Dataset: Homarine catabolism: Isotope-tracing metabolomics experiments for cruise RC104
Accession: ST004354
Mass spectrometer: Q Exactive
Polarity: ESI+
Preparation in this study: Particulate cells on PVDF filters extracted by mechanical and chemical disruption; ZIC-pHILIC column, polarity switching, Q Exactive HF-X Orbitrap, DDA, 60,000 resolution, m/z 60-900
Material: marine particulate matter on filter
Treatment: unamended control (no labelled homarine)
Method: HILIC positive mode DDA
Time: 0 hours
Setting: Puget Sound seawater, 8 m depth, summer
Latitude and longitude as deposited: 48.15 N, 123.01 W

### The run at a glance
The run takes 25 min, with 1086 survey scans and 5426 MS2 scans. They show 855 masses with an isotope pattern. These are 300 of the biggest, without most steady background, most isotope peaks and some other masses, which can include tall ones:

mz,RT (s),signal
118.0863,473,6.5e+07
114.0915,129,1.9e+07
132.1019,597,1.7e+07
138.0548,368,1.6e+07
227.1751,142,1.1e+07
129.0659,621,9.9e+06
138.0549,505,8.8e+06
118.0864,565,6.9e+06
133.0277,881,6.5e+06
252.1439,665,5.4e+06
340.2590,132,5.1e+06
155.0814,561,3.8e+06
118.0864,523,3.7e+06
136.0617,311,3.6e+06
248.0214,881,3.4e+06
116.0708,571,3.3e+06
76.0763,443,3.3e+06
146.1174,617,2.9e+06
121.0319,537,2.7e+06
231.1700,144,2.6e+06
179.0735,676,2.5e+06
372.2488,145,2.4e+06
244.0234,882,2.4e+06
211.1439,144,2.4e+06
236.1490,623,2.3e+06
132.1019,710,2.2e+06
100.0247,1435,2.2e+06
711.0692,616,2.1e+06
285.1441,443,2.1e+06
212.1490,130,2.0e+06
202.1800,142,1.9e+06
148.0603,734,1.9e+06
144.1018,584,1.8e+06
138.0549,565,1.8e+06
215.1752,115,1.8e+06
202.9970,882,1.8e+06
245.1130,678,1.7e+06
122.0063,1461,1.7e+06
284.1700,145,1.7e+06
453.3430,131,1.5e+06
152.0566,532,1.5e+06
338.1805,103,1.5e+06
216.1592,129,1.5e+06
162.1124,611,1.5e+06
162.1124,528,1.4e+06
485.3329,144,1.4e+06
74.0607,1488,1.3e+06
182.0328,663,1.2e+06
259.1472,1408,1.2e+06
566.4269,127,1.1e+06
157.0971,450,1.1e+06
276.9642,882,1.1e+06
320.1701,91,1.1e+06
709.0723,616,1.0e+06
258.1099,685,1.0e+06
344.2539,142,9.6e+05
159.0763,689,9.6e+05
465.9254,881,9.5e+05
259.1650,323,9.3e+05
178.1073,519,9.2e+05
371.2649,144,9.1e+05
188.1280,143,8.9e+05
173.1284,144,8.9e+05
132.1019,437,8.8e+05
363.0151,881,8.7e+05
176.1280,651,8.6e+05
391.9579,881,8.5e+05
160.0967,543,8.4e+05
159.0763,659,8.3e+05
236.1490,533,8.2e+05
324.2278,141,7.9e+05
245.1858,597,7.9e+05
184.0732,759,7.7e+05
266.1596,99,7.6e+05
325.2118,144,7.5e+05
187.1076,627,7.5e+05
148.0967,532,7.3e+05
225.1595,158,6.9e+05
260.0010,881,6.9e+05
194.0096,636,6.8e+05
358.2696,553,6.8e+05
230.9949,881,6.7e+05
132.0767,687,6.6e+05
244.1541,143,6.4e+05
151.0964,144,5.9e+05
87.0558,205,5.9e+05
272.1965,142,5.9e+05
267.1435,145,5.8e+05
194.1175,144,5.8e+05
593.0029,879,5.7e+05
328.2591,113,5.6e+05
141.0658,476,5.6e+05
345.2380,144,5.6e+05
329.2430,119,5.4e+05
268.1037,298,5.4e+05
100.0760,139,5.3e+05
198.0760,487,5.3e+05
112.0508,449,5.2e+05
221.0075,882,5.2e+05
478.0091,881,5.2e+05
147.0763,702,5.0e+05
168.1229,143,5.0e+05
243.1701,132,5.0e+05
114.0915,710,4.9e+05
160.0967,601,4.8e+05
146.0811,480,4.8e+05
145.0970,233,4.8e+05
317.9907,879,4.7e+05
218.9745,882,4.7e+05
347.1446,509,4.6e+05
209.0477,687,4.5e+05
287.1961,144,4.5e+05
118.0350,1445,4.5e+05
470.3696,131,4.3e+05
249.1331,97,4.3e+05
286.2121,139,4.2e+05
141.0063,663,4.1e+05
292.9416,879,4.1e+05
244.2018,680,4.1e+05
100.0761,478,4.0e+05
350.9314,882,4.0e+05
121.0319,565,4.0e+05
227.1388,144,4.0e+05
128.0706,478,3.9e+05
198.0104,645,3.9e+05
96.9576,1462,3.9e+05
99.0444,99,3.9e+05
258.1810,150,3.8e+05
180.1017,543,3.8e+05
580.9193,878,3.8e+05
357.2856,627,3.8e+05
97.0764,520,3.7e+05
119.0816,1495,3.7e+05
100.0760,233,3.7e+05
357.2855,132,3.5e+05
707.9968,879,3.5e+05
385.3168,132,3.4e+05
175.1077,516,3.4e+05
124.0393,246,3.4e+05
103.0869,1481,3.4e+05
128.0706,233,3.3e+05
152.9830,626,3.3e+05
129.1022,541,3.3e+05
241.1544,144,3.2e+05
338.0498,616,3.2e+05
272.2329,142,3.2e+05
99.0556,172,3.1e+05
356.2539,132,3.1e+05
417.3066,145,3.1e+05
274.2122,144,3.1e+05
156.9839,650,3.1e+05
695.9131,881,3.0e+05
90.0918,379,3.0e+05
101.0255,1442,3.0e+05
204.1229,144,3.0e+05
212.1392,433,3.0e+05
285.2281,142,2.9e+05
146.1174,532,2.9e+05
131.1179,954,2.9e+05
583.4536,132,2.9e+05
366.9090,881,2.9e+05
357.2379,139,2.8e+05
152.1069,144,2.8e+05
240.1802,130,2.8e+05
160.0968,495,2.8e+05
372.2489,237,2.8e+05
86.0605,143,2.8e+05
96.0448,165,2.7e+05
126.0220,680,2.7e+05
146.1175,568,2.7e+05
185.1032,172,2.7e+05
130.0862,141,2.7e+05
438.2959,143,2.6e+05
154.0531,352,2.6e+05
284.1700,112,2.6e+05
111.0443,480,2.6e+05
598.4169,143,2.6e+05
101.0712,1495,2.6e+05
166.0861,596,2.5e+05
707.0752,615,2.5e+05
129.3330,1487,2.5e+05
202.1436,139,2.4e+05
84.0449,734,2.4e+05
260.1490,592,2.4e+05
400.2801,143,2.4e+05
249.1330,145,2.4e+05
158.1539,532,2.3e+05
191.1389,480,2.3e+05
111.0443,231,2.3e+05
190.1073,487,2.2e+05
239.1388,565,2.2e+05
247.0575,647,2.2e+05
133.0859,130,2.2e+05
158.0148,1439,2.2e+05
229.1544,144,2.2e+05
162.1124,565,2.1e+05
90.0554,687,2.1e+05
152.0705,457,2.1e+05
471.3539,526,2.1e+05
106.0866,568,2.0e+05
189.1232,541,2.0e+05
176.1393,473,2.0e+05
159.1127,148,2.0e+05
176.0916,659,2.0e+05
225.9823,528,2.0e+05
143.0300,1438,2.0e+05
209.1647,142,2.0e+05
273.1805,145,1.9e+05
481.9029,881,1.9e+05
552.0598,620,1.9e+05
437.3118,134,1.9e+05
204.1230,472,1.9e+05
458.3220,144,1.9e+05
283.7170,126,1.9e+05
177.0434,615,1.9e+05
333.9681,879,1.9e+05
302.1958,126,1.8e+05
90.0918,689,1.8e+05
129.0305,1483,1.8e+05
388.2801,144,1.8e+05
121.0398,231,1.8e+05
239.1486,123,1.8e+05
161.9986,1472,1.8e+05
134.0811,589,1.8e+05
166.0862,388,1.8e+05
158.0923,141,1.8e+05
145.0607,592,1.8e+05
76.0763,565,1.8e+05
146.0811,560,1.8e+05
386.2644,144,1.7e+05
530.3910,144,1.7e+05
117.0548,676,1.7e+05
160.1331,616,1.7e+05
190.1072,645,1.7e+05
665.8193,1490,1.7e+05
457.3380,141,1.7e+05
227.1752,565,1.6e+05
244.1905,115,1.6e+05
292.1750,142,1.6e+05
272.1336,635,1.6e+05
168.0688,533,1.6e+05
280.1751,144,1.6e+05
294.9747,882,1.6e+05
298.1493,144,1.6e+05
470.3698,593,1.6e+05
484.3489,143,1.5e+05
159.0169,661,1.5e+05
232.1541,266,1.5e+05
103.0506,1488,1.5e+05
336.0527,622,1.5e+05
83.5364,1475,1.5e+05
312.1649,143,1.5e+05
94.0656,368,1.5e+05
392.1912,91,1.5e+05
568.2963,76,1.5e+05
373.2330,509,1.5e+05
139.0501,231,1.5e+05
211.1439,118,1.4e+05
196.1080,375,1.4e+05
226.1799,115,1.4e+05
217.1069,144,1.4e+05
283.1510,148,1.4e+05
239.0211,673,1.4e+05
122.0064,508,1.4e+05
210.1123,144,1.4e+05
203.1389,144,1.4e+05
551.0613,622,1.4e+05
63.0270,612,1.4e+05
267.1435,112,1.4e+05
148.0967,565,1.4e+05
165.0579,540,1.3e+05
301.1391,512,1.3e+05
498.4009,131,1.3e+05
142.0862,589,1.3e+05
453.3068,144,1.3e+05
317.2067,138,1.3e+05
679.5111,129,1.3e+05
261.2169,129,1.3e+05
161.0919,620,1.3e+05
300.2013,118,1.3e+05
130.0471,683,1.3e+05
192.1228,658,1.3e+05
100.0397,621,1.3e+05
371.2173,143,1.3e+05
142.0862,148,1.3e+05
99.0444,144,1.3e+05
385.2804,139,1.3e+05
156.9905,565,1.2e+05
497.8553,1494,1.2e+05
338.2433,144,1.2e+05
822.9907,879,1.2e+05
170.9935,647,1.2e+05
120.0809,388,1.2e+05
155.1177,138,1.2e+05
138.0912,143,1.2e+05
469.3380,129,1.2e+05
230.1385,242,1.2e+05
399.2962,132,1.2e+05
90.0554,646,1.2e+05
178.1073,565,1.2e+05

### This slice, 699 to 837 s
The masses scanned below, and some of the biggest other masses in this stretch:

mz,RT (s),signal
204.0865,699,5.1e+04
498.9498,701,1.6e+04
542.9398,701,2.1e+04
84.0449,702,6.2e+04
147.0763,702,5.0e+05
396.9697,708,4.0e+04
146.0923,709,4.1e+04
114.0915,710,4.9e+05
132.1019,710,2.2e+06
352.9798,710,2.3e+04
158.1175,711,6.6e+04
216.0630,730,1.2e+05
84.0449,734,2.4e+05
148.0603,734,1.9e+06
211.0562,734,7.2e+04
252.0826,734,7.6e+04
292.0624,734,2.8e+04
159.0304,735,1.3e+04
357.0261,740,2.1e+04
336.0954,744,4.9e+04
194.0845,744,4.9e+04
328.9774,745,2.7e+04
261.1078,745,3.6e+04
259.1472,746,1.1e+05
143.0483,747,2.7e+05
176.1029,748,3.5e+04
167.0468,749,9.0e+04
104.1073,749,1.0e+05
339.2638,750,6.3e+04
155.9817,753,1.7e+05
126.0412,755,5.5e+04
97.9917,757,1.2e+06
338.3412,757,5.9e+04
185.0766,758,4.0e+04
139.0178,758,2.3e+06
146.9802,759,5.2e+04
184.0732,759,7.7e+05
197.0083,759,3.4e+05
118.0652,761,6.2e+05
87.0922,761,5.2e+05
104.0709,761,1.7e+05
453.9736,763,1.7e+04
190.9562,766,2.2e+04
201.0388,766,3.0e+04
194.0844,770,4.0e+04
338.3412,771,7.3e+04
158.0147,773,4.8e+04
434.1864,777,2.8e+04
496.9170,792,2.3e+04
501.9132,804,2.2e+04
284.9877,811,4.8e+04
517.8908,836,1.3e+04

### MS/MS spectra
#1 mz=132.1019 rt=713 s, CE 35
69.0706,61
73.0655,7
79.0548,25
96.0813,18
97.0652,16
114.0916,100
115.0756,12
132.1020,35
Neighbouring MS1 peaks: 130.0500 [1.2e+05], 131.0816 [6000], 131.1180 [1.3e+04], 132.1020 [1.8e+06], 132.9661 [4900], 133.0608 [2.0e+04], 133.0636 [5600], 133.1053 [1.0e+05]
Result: Level 3: C6H13NO2 | [M+H]+ | Aminocaproic acid or isomer | NCCCCCC(=O)O. Compound class: Lipids and lipid-like molecules > Fatty Acyls.
Annotated peaks: 69.0706 C5H9+ loss of CH5NO2 | 73.0655 C4H9O+ loss of C2H5NO | 79.0548 C6H7+ loss of 2 H2O + NH3 | 96.0813 C6H10N+ loss of 2 H2O | 97.0652 C6H9O+ loss of H2O + NH3 | 114.0916 C6H12NO+ loss of H2O | 115.0756 C6H11O2+ loss of NH3 | 132.1020 precursor

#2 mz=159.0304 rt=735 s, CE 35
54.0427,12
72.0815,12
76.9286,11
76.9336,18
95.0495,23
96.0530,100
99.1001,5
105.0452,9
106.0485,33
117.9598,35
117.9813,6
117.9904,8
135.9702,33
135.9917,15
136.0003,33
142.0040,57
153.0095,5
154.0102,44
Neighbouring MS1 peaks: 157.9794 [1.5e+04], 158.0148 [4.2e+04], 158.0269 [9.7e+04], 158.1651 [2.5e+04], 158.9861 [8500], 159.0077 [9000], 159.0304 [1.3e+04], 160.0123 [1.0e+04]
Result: The ion is C6H8NO2S+. The selected precursor is its M+1 isotope peak. The spectrum may be mixed.

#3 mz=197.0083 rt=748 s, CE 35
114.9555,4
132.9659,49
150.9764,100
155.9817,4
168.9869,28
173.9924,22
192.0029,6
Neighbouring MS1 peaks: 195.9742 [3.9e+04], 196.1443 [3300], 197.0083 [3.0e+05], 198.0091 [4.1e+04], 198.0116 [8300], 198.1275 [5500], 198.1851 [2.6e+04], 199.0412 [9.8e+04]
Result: Likely inorganic or metal-containing ion.

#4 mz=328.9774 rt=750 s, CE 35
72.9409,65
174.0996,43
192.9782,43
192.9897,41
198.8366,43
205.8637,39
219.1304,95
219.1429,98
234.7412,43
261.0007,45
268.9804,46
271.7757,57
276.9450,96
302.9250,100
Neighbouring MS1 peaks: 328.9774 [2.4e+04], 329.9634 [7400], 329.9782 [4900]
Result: Likely inorganic or metal-containing ion.

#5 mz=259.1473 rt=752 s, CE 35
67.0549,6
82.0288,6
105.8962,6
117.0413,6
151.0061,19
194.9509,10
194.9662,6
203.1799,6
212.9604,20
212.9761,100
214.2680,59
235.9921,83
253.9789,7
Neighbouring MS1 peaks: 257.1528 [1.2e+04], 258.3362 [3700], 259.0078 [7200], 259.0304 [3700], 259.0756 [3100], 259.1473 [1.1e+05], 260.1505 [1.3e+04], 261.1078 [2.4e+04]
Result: Fragments with one fitting formula: 82.0288 C4H4NO+, 67.0549 C5H7+.

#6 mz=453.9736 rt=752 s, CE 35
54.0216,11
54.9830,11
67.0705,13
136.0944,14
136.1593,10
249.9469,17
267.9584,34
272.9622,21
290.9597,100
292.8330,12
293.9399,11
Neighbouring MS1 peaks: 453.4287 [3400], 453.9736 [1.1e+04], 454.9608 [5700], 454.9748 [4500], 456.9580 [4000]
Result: Likely inorganic or metal-containing ion.

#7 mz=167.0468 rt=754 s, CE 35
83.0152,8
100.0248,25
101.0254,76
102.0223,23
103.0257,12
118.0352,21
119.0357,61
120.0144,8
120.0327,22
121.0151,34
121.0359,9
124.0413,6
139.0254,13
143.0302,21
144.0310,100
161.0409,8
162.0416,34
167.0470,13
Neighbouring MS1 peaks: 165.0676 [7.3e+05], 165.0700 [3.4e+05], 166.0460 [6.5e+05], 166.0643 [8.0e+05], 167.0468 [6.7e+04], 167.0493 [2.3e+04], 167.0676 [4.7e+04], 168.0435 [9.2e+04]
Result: Best ion formula, uncertain: C5H12O4P+. This ion alone may not settle the call. Much of the strong signal is not assigned to this ion. The spectrum may be mixed.

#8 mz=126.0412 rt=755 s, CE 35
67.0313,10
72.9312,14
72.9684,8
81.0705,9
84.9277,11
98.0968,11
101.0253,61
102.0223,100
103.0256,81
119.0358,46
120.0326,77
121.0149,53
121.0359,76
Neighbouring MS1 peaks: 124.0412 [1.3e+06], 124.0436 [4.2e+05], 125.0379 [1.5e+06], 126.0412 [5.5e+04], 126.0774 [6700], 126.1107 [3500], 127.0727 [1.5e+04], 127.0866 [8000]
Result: Unassigned.

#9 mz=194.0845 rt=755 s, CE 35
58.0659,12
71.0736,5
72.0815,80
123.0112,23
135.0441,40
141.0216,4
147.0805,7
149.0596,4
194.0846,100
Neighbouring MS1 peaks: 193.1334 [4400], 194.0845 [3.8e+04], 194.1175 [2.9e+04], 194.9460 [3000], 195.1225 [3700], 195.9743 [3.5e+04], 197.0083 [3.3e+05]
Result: Best ion formula, uncertain: C7H16NO3S+.
Annotated peaks: 58.0659 C3H8N+ | 72.0815 C4H10N+ | 123.0112 C3H7O3S+ loss of C4H9N | 194.0846 precursor

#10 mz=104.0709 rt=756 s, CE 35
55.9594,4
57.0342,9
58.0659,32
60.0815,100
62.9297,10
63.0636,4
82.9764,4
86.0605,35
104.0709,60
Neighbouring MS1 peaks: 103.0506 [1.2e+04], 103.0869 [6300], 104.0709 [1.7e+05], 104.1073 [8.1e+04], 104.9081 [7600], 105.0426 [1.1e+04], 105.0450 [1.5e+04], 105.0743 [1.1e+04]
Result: [M+H]+ of C4H9NO2, probably 3-aminoisobutanoic acid, CC(CN)C(=O)O. Likely class: Carboxylic acids and derivatives.
Candidates for C4H9NO2 [M+H]+, with the chance of each: 3-aminoisobutanoic acid, CC(CN)C(=O)O: 71% | other: 29%
Annotated peaks: 57.0342 C3H5O+ loss of CH5NO | 58.0659 C3H8N+ loss of CH2O2 | 60.0815 C3H10N+ loss of CO2 | 86.0605 C4H8NO+ loss of H2O | 104.0709 precursor

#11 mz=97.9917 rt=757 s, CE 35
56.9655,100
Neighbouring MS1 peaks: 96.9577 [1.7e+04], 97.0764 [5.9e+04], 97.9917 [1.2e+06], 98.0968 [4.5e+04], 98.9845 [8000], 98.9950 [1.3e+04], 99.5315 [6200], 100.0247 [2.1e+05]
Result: Likely inorganic or metal-containing ion. This scan alone may not settle the call.

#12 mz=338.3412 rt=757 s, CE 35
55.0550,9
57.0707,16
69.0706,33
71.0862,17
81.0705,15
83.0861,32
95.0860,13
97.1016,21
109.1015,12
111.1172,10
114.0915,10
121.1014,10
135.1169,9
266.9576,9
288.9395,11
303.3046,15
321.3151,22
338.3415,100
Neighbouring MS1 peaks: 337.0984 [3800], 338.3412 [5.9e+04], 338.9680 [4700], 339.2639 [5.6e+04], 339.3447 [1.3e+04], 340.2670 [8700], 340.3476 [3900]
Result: Probably FA 22:1 amide, C22H43NO, as [M+H]+.
Annotated peaks: 55.0550 C4H7+ | 57.0707 C4H9+ | 69.0706 C5H9+ | 71.0862 C5H11+ | 81.0705 C6H9+ | 83.0861 C6H11+ | 95.0860 C7H11+ | 97.1016 C7H13+ | 109.1015 C8H13+ | 111.1172 C8H15+ | 114.0915 C6H12NO+ | 121.1014 C9H13+ | 135.1169 C10H15+ | 303.3046 C22H39+ loss of H2O + NH3 | 321.3151 C22H41O+ loss of NH3 | 338.3415 precursor

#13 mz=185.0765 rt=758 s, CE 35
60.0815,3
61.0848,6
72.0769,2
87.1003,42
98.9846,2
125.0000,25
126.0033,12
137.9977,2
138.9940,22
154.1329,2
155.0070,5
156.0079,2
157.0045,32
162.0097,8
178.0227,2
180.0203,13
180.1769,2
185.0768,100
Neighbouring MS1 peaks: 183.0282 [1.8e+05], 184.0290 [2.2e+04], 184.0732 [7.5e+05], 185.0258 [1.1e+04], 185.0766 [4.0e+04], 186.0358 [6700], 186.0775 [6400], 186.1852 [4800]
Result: The ion is C5H15NO4P+. The selected precursor is its M+1 isotope peak.

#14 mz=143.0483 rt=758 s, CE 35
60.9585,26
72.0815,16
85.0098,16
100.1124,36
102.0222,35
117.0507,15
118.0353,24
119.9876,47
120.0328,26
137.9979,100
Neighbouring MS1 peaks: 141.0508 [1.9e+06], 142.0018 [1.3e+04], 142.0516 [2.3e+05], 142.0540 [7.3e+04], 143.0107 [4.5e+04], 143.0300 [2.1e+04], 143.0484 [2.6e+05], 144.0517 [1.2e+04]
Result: No confident match or formula.

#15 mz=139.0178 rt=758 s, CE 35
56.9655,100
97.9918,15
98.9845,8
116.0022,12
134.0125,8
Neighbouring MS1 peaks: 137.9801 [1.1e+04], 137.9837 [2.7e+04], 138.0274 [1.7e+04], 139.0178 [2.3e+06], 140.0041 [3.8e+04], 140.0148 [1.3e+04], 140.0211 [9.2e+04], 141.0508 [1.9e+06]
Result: Probably not a sample metabolite as such: calcium adduct ion, CaC4H7N2O+. This scan alone may not settle the call.

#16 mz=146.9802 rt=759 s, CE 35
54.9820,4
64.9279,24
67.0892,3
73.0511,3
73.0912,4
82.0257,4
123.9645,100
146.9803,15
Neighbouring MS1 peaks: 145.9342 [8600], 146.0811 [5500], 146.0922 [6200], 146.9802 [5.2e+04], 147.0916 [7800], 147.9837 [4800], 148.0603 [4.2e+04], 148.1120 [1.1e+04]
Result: Likely inorganic or metal-containing ion.

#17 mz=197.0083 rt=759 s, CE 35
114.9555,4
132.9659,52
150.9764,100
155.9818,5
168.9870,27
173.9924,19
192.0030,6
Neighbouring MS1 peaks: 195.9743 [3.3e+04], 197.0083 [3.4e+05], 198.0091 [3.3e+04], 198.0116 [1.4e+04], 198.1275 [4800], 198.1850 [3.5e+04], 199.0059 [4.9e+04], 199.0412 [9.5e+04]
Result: Likely inorganic or metal-containing ion.

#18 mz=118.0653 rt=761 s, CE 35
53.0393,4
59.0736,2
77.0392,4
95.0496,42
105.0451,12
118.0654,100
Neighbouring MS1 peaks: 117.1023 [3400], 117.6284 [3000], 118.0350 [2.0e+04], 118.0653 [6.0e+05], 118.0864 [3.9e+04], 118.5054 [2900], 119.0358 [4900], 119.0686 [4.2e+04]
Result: Best ion formula, uncertain: C8H8N+.

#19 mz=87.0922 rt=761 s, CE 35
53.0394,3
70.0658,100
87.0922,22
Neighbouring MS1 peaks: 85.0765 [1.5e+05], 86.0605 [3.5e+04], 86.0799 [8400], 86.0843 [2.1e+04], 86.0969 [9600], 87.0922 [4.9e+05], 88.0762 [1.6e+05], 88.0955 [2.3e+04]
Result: Ion C4H11N2+, likely [M+H]+ of C4H10N2; structure open.
Candidates for C4H10N2 [M+H]+, with the chance of each: 2-methylprop-1-ene-1,1-diamine, CC(C)=C(N)N: 11% | 1-imino-2-methylpropan-2-amine, CC(C)(N)C=N: 4% | but-3-ene-1,1-diamine, C=CCC(N)N: 4% | 2-(methylideneamino)propan-2-amine, C=NC(C)(C)N: 4% | pyrrolidin-3-amine, NC1CCNC1: 3% | other: 74%
Annotated peaks: 70.0658 C4H8N+ loss of NH3 | 87.0922 precursor

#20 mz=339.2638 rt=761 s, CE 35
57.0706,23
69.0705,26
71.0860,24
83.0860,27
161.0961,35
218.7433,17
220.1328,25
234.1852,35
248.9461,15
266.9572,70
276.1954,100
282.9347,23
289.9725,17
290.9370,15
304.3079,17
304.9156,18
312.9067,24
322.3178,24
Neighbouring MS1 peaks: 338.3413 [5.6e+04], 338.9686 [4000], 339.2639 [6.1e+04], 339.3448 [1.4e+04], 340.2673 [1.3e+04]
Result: Best ion formula, uncertain: C19H35N2O3+.

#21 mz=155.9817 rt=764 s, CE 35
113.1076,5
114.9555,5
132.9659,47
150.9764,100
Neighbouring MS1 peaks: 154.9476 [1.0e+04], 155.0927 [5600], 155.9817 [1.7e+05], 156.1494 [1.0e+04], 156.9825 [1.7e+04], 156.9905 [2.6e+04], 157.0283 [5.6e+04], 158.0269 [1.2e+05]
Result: Likely inorganic or metal-containing ion.

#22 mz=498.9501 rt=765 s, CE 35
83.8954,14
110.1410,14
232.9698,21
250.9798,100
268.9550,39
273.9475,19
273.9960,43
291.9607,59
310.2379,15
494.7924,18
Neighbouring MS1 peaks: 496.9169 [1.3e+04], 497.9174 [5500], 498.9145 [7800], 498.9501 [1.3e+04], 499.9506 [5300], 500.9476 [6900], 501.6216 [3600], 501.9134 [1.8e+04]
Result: Likely inorganic or metal-containing ion.

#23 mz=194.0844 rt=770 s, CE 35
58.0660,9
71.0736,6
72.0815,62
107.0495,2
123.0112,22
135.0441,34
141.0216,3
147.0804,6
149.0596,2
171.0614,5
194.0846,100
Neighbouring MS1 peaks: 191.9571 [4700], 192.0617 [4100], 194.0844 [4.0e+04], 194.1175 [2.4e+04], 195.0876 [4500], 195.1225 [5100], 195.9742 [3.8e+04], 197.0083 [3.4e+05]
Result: Best ion formula, uncertain: C7H16NO3S+.
Annotated peaks: 58.0660 C3H8N+ | 72.0815 C4H10N+ | 123.0112 C3H7O3S+ loss of C4H9N | 194.0846 precursor

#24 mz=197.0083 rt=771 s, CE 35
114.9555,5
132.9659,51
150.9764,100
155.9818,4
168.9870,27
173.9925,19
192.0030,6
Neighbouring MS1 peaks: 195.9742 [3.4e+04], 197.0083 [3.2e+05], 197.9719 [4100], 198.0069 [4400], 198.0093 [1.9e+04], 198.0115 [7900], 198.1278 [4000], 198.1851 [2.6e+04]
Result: Likely inorganic or metal-containing ion.

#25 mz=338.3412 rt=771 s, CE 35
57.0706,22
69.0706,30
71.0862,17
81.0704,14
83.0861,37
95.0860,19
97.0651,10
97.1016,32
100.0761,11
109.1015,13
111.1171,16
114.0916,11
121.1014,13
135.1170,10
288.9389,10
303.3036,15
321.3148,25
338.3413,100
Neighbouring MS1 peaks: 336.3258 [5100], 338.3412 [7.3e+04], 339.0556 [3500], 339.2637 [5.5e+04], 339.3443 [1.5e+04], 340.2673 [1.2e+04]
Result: Ion C22H44NO+, likely [M+H]+ of C22H43NO; structure open. Likely class: Fatty Acyls.
Annotated peaks: 57.0706 C4H9+ | 69.0706 C5H9+ | 71.0862 C5H11+ | 81.0704 C6H9+ | 83.0861 C6H11+ | 95.0860 C7H11+ | 97.0651 C6H9O+ | 97.1016 C7H13+ | 100.0761 C5H10NO+ | 109.1015 C8H13+ | 111.1171 C8H15+ | 114.0916 C6H12NO+ | 121.1014 C9H13+ | 135.1170 C10H15+ | 338.3413 precursor

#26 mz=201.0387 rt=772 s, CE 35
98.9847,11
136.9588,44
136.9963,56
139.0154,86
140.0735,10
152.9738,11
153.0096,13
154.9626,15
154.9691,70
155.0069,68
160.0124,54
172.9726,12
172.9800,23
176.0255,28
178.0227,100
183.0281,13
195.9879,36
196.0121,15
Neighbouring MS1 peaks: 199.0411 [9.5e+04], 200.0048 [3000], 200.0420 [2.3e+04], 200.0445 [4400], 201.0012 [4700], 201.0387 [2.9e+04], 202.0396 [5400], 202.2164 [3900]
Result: Mass differences fit H2O to 183.0281.

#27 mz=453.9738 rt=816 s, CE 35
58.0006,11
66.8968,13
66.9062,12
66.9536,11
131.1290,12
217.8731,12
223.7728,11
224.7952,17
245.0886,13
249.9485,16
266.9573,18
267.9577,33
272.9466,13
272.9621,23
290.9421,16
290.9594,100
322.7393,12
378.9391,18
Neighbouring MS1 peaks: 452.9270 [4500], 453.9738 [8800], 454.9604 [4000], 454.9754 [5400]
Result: Likely inorganic or metal-containing ion.

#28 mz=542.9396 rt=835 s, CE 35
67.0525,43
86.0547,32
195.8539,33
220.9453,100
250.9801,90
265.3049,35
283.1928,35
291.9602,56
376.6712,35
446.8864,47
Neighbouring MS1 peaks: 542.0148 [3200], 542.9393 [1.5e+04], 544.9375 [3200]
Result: Likely inorganic or metal-containing ion.

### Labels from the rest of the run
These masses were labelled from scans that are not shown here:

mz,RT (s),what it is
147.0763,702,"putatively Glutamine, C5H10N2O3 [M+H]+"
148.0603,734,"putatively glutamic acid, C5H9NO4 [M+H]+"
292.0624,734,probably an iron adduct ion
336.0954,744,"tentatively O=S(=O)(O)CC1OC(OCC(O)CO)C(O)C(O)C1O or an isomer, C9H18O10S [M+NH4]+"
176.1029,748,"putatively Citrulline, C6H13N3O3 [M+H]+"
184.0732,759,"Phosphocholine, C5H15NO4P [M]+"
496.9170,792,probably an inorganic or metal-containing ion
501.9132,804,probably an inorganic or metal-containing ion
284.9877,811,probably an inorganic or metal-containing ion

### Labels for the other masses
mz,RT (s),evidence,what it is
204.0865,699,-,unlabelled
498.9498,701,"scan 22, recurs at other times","probably an inorganic or metal-containing ion (perhaps background, or a peak's tail)"
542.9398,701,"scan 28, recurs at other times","probably an inorganic or metal-containing ion (perhaps background, or a peak's tail)"
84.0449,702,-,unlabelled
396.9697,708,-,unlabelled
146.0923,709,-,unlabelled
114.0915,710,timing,probably [M+H-H2O]+ of the molecule that gives 132.1019 (tentatively Aminocaproic acid or an isomer)
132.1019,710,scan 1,"tentatively Aminocaproic acid or an isomer, C6H13NO2 [M+H]+"
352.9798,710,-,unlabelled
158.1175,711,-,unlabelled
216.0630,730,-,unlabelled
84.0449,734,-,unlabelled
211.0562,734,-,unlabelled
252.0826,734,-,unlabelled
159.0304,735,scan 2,perhaps an isotope peak of C6H8NO2S+
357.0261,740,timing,probably [M+K]+ of the molecule that gives 336.0954 (tentatively O=S(=O)(O)CC1OC(OCC(O)CO)C(O)C(O)C1O or an isomer)
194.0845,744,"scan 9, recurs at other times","tentatively C7H16NO3S+ (perhaps background, or a peak's tail)"
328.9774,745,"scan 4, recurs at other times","probably an inorganic or metal-containing ion (perhaps background, or a peak's tail)"
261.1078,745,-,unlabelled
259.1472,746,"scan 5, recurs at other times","unlabelled (perhaps background, or a peak's tail)"
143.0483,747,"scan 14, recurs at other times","unlabelled (perhaps background, or a peak's tail)"
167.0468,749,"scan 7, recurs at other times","tentatively C5H12O4P+ (the spectrum may be mixed) (perhaps background, or a peak's tail)"
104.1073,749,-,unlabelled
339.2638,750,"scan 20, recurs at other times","tentatively C19H35N2O3+ (perhaps background, or a peak's tail)"
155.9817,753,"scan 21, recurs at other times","probably an inorganic or metal-containing ion (perhaps background, or a peak's tail)"
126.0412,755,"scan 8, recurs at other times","unlabelled (perhaps background, or a peak's tail)"
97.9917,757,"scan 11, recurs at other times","probably an inorganic or metal-containing ion (perhaps background, or a peak's tail)"
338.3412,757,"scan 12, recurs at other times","likely FA 22:1 amide, C22H43NO [M+H]+, usually a lab contaminant (perhaps background, or a peak's tail)"
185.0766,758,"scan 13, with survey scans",probably an isotope peak of 184.0732
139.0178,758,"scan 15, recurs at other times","probably a calcium adduct ion (perhaps background, or a peak's tail)"
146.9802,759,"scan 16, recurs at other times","probably an inorganic or metal-containing ion (perhaps background, or a peak's tail)"
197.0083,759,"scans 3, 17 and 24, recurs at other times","probably an inorganic or metal-containing ion (perhaps background, or a peak's tail)"
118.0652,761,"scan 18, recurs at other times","tentatively C8H8N+ (perhaps background, or a peak's tail)"
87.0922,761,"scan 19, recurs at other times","probably C4H10N2 [M+H]+ (perhaps background, or a peak's tail)"
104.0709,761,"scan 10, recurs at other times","likely 3-aminoisobutanoic acid, C4H9NO2 [M+H]+ (perhaps background, or a peak's tail)"
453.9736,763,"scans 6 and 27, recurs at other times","probably an inorganic or metal-containing ion (perhaps background, or a peak's tail)"
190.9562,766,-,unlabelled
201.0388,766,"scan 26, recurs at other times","unlabelled (perhaps background, or a peak's tail)"
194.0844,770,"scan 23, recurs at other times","tentatively C7H16NO3S+ (perhaps background, or a peak's tail)"
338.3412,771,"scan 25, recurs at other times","probably C22H43NO [M+H]+ (perhaps background, or a peak's tail)"
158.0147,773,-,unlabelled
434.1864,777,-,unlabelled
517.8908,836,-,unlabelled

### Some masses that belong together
- At 710 s, 2 masses probably come from one molecule, tentatively Aminocaproic acid or an isomer (C6H13NO2): 132.1019 [M+H]+ and 114.0915 [M+H-H2O]+.
- At 744 s, 2 masses probably come from one molecule, tentatively O=S(=O)(O)CC1OC(OCC(O)CO)C(O)C(O)C1O or an isomer (C9H18O10S): 336.0954 [M+NH4]+ and 357.0261 [M+K]+.